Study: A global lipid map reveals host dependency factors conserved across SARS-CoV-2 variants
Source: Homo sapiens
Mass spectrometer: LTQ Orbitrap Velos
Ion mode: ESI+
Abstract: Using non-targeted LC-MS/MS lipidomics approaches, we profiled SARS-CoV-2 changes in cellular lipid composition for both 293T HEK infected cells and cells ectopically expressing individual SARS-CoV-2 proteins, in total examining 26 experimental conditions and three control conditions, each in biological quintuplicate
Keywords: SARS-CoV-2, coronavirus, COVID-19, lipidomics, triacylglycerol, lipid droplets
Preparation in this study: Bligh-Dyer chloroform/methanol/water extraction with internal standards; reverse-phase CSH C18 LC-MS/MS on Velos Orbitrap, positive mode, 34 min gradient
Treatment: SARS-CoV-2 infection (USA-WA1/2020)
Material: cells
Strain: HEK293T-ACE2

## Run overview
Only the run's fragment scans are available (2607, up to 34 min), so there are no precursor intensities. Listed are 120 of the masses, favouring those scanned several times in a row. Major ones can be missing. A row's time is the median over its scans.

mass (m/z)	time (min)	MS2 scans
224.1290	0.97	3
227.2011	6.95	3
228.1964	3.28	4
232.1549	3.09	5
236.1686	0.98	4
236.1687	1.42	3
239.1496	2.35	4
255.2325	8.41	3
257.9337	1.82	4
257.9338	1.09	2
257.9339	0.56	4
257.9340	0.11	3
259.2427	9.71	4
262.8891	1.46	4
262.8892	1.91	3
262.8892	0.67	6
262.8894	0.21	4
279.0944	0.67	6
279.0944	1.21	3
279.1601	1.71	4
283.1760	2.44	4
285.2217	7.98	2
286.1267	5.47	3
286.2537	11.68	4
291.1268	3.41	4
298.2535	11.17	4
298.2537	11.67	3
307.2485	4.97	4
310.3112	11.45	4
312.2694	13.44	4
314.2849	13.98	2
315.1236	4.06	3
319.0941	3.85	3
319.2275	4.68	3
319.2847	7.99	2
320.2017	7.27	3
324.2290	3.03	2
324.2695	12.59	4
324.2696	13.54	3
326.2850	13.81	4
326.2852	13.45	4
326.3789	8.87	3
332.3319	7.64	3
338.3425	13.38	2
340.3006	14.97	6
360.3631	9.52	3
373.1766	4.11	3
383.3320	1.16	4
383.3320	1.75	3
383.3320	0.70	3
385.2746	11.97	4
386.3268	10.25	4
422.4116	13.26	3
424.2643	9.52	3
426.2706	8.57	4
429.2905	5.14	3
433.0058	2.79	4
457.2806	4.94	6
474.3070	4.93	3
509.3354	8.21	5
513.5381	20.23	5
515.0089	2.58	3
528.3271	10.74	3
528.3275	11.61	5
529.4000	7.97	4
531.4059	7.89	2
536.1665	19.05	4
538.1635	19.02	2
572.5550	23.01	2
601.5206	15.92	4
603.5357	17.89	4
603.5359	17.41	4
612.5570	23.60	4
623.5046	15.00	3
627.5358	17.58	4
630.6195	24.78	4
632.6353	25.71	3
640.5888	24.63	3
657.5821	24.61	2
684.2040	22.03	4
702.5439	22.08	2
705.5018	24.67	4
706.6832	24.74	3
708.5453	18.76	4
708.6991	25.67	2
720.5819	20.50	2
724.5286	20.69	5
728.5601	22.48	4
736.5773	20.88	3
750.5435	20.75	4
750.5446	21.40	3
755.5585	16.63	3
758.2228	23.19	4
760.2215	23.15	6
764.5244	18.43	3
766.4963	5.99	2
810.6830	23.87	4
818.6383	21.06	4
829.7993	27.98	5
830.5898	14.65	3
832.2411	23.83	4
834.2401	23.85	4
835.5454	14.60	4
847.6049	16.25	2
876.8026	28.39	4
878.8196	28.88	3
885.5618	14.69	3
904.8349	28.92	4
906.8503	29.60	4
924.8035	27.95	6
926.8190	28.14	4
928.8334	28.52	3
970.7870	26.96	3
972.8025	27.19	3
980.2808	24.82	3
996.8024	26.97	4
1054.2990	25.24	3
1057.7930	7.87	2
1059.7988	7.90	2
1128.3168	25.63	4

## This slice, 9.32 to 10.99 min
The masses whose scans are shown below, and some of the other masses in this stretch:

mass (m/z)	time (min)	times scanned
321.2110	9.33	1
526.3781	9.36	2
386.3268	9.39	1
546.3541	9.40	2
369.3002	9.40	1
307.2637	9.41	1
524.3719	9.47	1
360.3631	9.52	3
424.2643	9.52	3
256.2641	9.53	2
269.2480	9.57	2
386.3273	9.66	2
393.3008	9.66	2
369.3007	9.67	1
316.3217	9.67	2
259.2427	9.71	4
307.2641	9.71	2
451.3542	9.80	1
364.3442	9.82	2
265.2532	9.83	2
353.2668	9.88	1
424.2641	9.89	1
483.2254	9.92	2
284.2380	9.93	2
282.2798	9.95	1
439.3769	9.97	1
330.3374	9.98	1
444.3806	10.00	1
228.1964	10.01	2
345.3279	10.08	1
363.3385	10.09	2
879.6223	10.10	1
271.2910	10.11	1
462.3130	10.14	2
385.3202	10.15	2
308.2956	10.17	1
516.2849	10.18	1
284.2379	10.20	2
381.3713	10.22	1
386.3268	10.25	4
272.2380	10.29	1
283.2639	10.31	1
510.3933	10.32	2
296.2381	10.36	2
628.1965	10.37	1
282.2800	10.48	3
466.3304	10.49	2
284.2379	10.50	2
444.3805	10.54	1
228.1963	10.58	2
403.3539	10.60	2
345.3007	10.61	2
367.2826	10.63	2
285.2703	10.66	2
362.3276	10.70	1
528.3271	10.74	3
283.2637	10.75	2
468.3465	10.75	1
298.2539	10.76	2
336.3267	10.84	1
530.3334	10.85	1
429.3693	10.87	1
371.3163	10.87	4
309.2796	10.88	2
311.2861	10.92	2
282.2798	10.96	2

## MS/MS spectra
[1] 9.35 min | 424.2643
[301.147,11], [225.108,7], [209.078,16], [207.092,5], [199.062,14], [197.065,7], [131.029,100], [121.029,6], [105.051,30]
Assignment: Ion formula C30H34NO+; adduct and structure open. This scan alone may not settle the call. Some main peaks are unassigned, so the spectrum may be mixed.

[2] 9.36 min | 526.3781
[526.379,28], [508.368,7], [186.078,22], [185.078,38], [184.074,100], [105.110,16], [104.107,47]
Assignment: Ion formula probably C26H55NO7P+. The selected precursor is its M+2 isotope peak.

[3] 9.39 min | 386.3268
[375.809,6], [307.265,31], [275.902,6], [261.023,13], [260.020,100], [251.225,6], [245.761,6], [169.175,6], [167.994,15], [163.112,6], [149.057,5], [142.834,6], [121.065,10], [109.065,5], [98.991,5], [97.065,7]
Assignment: Ion formula probably C22H44NO4+. This scan alone may not settle the call.

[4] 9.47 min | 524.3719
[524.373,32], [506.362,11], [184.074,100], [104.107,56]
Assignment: Level 3: LPC 18:0 | C26H54NO7P | [M+H]+. Branching and the place of the chain on the backbone are not determined.
Assigned peaks: 104.107: C5H14NO+; 184.074: C5H15NO4P+; 506.362: C26H53NO6P+ (loss of H2O); 524.373: C26H55NO7P+ (precursor)

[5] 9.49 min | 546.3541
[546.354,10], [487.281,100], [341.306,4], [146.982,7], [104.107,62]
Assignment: Appears at about the same time as scan 4, and together they fit one molecule, C26H54NO7P, as [M+H]+ there and [M+Na]+ here. Probably LPC 18:0, C26H54NO7P, as [M+Na]+.
Assigned peaks: 104.107: C5H14NO+; 146.982: C2H5NaO4P+; 341.306: C21H41O3+; 487.281: C23H45NaO7P+ (loss of C3H9N); 546.354: C26H54NNaO7P+ (precursor)

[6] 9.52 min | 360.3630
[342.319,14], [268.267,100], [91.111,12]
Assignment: Ion formula probably C25H46N+. Some main peaks are unassigned, so the spectrum may be mixed.

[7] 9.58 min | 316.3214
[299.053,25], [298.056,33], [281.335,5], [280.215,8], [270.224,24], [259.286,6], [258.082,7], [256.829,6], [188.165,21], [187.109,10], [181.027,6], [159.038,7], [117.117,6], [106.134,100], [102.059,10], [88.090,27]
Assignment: Ion formula probably C19H42NO2+. Some main peaks are unassigned, so the spectrum may be mixed.

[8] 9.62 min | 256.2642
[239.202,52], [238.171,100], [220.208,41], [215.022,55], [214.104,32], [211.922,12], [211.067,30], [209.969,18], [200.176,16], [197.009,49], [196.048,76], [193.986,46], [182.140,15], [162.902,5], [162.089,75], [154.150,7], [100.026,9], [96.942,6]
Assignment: Ion formula probably C16H34NO+. This scan alone may not settle the call. Some main peaks are unassigned, so the spectrum may be mixed.

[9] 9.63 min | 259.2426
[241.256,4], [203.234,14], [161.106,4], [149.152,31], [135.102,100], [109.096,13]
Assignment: Ion formula C19H31+; adduct and structure open. This scan alone may not settle the call. Some main peaks are unassigned, so the spectrum may be mixed.

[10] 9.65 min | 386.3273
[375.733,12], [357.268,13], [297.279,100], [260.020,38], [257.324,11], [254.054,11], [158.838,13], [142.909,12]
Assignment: Ion formula C22H44NO4+; adduct and structure open.

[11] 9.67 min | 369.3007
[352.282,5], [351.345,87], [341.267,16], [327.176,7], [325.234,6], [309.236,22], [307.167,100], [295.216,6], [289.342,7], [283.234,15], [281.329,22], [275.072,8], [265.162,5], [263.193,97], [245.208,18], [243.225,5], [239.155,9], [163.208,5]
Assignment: Ion formula probably C22H41O4+. Some main peaks are unassigned, so the spectrum may be mixed.

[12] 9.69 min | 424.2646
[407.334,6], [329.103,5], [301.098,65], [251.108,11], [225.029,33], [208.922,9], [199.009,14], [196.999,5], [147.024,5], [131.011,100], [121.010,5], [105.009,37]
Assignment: Ion formula C30H34NO+; adduct and structure open. This scan alone may not settle the call. Some main peaks are unassigned, so the spectrum may be mixed.

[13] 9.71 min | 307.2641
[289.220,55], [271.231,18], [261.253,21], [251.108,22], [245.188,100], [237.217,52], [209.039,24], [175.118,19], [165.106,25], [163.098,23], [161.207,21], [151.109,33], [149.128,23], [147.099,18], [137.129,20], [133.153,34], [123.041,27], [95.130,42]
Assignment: Ion formula C20H35O2+; adduct and structure open. This scan alone may not settle the call. Some main peaks are unassigned, so the spectrum may be mixed.

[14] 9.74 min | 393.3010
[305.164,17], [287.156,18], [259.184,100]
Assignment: Ion formula probably C24H41O4+. This scan alone may not settle the call. Some main peaks are unassigned, so the spectrum may be mixed.

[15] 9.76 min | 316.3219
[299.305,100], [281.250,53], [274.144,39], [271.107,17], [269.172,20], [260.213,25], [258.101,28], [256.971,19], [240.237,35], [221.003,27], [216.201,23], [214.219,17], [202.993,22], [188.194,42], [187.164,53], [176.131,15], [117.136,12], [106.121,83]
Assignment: Ion formula probably C19H42NO2+. Some main peaks are unassigned, so the spectrum may be mixed.

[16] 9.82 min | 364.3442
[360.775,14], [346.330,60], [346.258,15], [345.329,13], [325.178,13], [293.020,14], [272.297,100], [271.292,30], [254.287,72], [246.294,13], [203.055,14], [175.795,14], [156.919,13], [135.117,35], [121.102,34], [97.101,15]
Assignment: Small ions: 135.117 C10H15+, 121.102 C9H13+, 97.101 C7H13+. No confident formula. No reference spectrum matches.

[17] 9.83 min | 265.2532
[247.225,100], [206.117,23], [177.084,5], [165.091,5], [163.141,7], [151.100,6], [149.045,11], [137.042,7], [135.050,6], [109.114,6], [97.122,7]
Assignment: Ion formula C18H33O+; adduct and structure open. This scan alone may not settle the call. Some main peaks are unassigned, so the spectrum may be mixed.

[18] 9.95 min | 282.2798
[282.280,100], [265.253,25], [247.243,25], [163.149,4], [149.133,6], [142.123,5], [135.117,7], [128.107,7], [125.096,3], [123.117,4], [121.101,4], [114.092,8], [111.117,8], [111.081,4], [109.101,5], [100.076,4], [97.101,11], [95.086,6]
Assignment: Tentatively the lipid FA 18:1 amide (C18H35NO, [M+H]+).
Assigned peaks: 95.086: C7H11+ (loss of C11H25NO); 97.101: C7H13+ (loss of C11H23NO); 100.076: C5H10NO+ (loss of C13H26); 109.101: C8H13+ (loss of C10H23NO); 111.081: C7H11O+ (loss of C11H25N); 111.117: C8H15+ (loss of C10H21NO); 114.092: C6H12NO+ (loss of C12H24); 121.101: C9H13+; 123.117: C9H15+ (loss of C9H21NO); 125.096: C8H13O+ (loss of C10H23N); 128.107: C7H14NO+ (loss of C11H22); 135.117: C10H15+; 142.123: C8H16NO+ (loss of C10H20); 149.133: C11H17+; 247.243: C18H31+ (loss of H2O + NH3); 265.253: C18H33O+ (loss of NH3); 282.280: C18H36NO+ (precursor)

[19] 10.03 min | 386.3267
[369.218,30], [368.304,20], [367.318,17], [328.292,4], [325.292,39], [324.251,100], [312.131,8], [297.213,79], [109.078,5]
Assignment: Ion formula probably C22H44NO4+. This scan alone may not settle the call. Some main peaks are unassigned, so the spectrum may be mixed.

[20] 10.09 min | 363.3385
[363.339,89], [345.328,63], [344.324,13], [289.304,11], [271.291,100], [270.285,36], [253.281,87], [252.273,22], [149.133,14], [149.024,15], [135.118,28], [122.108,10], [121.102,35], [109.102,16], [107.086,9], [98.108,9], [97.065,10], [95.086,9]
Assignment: Mass differences fit H2O to 345.328. Small ions: 149.133 C11H17+, 135.118 C10H15+, 121.102 C9H13+, 109.102 C8H13+, 107.086 C8H11+, 97.065 C6H9O+, 95.086 C7H11+. No confident formula. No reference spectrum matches.

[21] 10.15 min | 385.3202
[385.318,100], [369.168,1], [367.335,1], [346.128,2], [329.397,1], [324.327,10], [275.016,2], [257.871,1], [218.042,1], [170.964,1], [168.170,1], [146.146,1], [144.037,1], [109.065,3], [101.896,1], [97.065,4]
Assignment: Small ions: 109.065 C7H9O+, 97.065 C6H9O+. No confident formula. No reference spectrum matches.

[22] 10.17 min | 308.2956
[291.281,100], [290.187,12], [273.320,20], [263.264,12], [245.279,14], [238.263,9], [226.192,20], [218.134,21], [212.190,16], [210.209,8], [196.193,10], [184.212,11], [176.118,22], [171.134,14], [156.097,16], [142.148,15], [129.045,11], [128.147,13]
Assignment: Ion formula probably C20H38NO+. This scan alone may not settle the call. Some main peaks are unassigned, so the spectrum may be mixed.

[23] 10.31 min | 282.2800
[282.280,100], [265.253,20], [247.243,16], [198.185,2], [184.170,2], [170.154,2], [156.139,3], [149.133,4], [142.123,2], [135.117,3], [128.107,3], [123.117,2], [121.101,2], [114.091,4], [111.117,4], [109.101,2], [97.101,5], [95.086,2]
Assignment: Tentatively the lipid FA 18:1 amide (C18H35NO, [M+H]+).
Assigned peaks: 95.086: C7H11+ (loss of C11H25NO); 97.101: C7H13+ (loss of C11H23NO); 109.101: C8H13+ (loss of C10H23NO); 111.117: C8H15+ (loss of C10H21NO); 114.091: C6H12NO+ (loss of C12H24); 121.101: C9H13+; 123.117: C9H15+ (loss of C9H21NO); 128.107: C7H14NO+ (loss of C11H22); 135.117: C10H15+; 142.123: C8H16NO+ (loss of C10H20); 149.133: C11H17+; 156.139: C9H18NO+ (loss of C9H18); 170.154: C10H20NO+ (loss of C8H16); 184.170: C11H22NO+ (loss of C7H14); 198.185: C12H24NO+ (loss of C6H12); 247.243: C18H31+ (loss of H2O + NH3); 265.253: C18H33O+ (loss of NH3); 282.280: C18H36NO+ (precursor)

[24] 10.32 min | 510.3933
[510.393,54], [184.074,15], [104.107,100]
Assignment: Probably LPC O-18:0, C26H56NO6P, as [M+H]+.
Assigned peaks: 104.107: C5H14NO+; 184.074: C5H15NO4P+; 510.393: C26H57NO6P+ (precursor)

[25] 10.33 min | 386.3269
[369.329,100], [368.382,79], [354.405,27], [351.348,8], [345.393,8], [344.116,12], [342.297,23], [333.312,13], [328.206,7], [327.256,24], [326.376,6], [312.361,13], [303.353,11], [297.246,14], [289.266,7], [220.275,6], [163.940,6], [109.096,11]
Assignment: Ion formula probably C22H44NO4+. This scan alone may not settle the call. Some main peaks are unassigned, so the spectrum may be mixed.

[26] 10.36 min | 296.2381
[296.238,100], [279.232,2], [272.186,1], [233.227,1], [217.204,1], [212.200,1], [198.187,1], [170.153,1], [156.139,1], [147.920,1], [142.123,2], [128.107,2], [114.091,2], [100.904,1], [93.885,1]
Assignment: Ion formula probably C21H30N+. This scan alone may not settle the call.

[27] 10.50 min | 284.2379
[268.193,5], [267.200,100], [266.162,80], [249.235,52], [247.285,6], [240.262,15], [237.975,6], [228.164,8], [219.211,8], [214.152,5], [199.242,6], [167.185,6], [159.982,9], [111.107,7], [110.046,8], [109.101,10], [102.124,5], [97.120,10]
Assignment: Ion formula probably C20H30N+. Some main peaks are unassigned, so the spectrum may be mixed.

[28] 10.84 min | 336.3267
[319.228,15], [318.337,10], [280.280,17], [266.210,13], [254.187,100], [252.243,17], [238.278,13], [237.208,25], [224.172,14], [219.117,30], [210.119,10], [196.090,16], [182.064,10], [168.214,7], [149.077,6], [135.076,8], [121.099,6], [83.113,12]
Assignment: Ion formula probably C22H42NO+. This scan alone may not settle the call. Some main peaks are unassigned, so the spectrum may be mixed.

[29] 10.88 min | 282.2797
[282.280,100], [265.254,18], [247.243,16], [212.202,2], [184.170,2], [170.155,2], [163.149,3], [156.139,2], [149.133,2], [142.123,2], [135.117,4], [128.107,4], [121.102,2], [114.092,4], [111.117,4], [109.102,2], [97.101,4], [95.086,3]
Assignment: Tentatively the lipid FA 18:1 amide (C18H35NO, [M+H]+).
Assigned peaks: 95.086: C7H11+ (loss of C11H25NO); 97.101: C7H13+ (loss of C11H23NO); 109.102: C8H13+ (loss of C10H23NO); 111.117: C8H15+ (loss of C10H21NO); 114.092: C6H12NO+ (loss of C12H24); 121.102: C9H13+; 128.107: C7H14NO+ (loss of C11H22); 135.117: C10H15+; 142.123: C8H16NO+ (loss of C10H20); 149.133: C11H17+; 156.139: C9H18NO+ (loss of C9H18); 170.155: C10H20NO+ (loss of C8H16); 184.170: C11H22NO+ (loss of C7H14); 212.202: C13H26NO+ (loss of C5H10); 247.243: C18H31+ (loss of H2O + NH3); 265.254: C18H33O+ (loss of NH3); 282.280: C18H36NO+ (precursor)

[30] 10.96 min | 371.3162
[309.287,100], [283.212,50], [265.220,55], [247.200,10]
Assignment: Ion formula probably C22H43O4+. This scan alone may not settle the call. Some main peaks are unassigned, so the spectrum may be mixed.

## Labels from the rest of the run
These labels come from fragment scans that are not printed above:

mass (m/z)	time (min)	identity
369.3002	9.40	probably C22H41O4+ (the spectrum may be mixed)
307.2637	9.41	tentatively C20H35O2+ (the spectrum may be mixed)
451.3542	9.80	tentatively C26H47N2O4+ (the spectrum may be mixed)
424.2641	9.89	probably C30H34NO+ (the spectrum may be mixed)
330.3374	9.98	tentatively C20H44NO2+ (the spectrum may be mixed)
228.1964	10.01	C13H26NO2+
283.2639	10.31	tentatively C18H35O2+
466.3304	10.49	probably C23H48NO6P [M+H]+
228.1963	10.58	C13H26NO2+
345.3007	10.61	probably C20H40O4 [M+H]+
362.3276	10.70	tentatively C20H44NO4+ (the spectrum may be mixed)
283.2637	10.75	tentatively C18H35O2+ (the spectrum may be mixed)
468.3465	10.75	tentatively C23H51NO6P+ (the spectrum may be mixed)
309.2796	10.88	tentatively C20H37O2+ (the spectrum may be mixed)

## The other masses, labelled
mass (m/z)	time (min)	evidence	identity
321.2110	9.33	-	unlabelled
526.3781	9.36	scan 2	perhaps an isotope peak of C26H55NO7P+
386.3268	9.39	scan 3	tentatively C22H44NO4+
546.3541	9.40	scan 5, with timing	probably [M+Na]+ of the molecule that gives 524.3719 (LPC 18:0)
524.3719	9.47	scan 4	LPC 18:0, C26H54NO7P [M+H]+
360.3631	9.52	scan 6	tentatively C25H46N+ (the spectrum may be mixed)
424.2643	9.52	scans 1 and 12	probably C30H34NO+ (the spectrum may be mixed)
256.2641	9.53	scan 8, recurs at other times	tentatively C16H34NO+ (the spectrum may be mixed) (perhaps background, or a peak's tail)
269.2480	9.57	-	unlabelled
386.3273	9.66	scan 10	probably C22H44NO4+
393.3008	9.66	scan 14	tentatively C24H41O4+ (the spectrum may be mixed)
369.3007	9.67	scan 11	tentatively C22H41O4+ (the spectrum may be mixed)
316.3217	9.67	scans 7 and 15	tentatively C19H42NO2+ (the spectrum may be mixed)
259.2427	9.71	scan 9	probably C19H31+ (the spectrum may be mixed)
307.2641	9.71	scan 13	probably C20H35O2+ (the spectrum may be mixed)
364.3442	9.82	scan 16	unlabelled
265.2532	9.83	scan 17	probably C18H33O+ (the spectrum may be mixed)
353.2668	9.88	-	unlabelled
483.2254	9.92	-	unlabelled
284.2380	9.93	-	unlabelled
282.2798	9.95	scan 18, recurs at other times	tentatively FA 18:1 amide, C18H35NO [M+H]+, usually a lab contaminant (perhaps background, or a peak's tail)
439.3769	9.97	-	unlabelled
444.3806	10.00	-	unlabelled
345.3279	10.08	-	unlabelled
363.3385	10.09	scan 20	unlabelled
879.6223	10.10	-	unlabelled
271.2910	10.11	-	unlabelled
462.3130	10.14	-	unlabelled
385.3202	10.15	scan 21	unlabelled
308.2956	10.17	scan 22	tentatively C20H38NO+ (the spectrum may be mixed)
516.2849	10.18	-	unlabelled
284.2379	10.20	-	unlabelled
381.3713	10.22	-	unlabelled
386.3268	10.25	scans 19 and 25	tentatively C22H44NO4+ (the spectrum may be mixed)
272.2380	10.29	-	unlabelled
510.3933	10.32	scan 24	likely LPC O-18:0, C26H56NO6P [M+H]+
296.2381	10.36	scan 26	tentatively C21H30N+
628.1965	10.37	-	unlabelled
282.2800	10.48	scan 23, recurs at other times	tentatively FA 18:1 amide, C18H35NO [M+H]+, usually a lab contaminant (perhaps background, or a peak's tail)
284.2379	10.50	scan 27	tentatively C20H30N+ (the spectrum may be mixed)
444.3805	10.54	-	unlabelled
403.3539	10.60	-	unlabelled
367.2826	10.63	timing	probably [M+Na]+ of the molecule that gives 345.3007 (C20H40O4)
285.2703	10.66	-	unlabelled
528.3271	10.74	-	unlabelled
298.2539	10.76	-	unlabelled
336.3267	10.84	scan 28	tentatively C22H42NO+ (the spectrum may be mixed)
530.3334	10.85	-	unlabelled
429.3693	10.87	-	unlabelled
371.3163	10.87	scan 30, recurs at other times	tentatively C22H43O4+ (the spectrum may be mixed) (perhaps background, or a peak's tail)
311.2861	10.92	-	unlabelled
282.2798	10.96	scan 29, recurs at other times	tentatively FA 18:1 amide, C18H35NO [M+H]+, usually a lab contaminant (perhaps background, or a peak's tail)

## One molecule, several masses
- At 9.47 min, 2 masses probably come from one molecule, LPC 18:0 (C26H54NO7P): 524.3719 [M+H]+ and 546.3541 [M+Na]+.
- At 10.61 min, 2 masses probably come from one molecule, C20H40O4: 345.3007 [M+H]+ and 367.2826 [M+Na]+.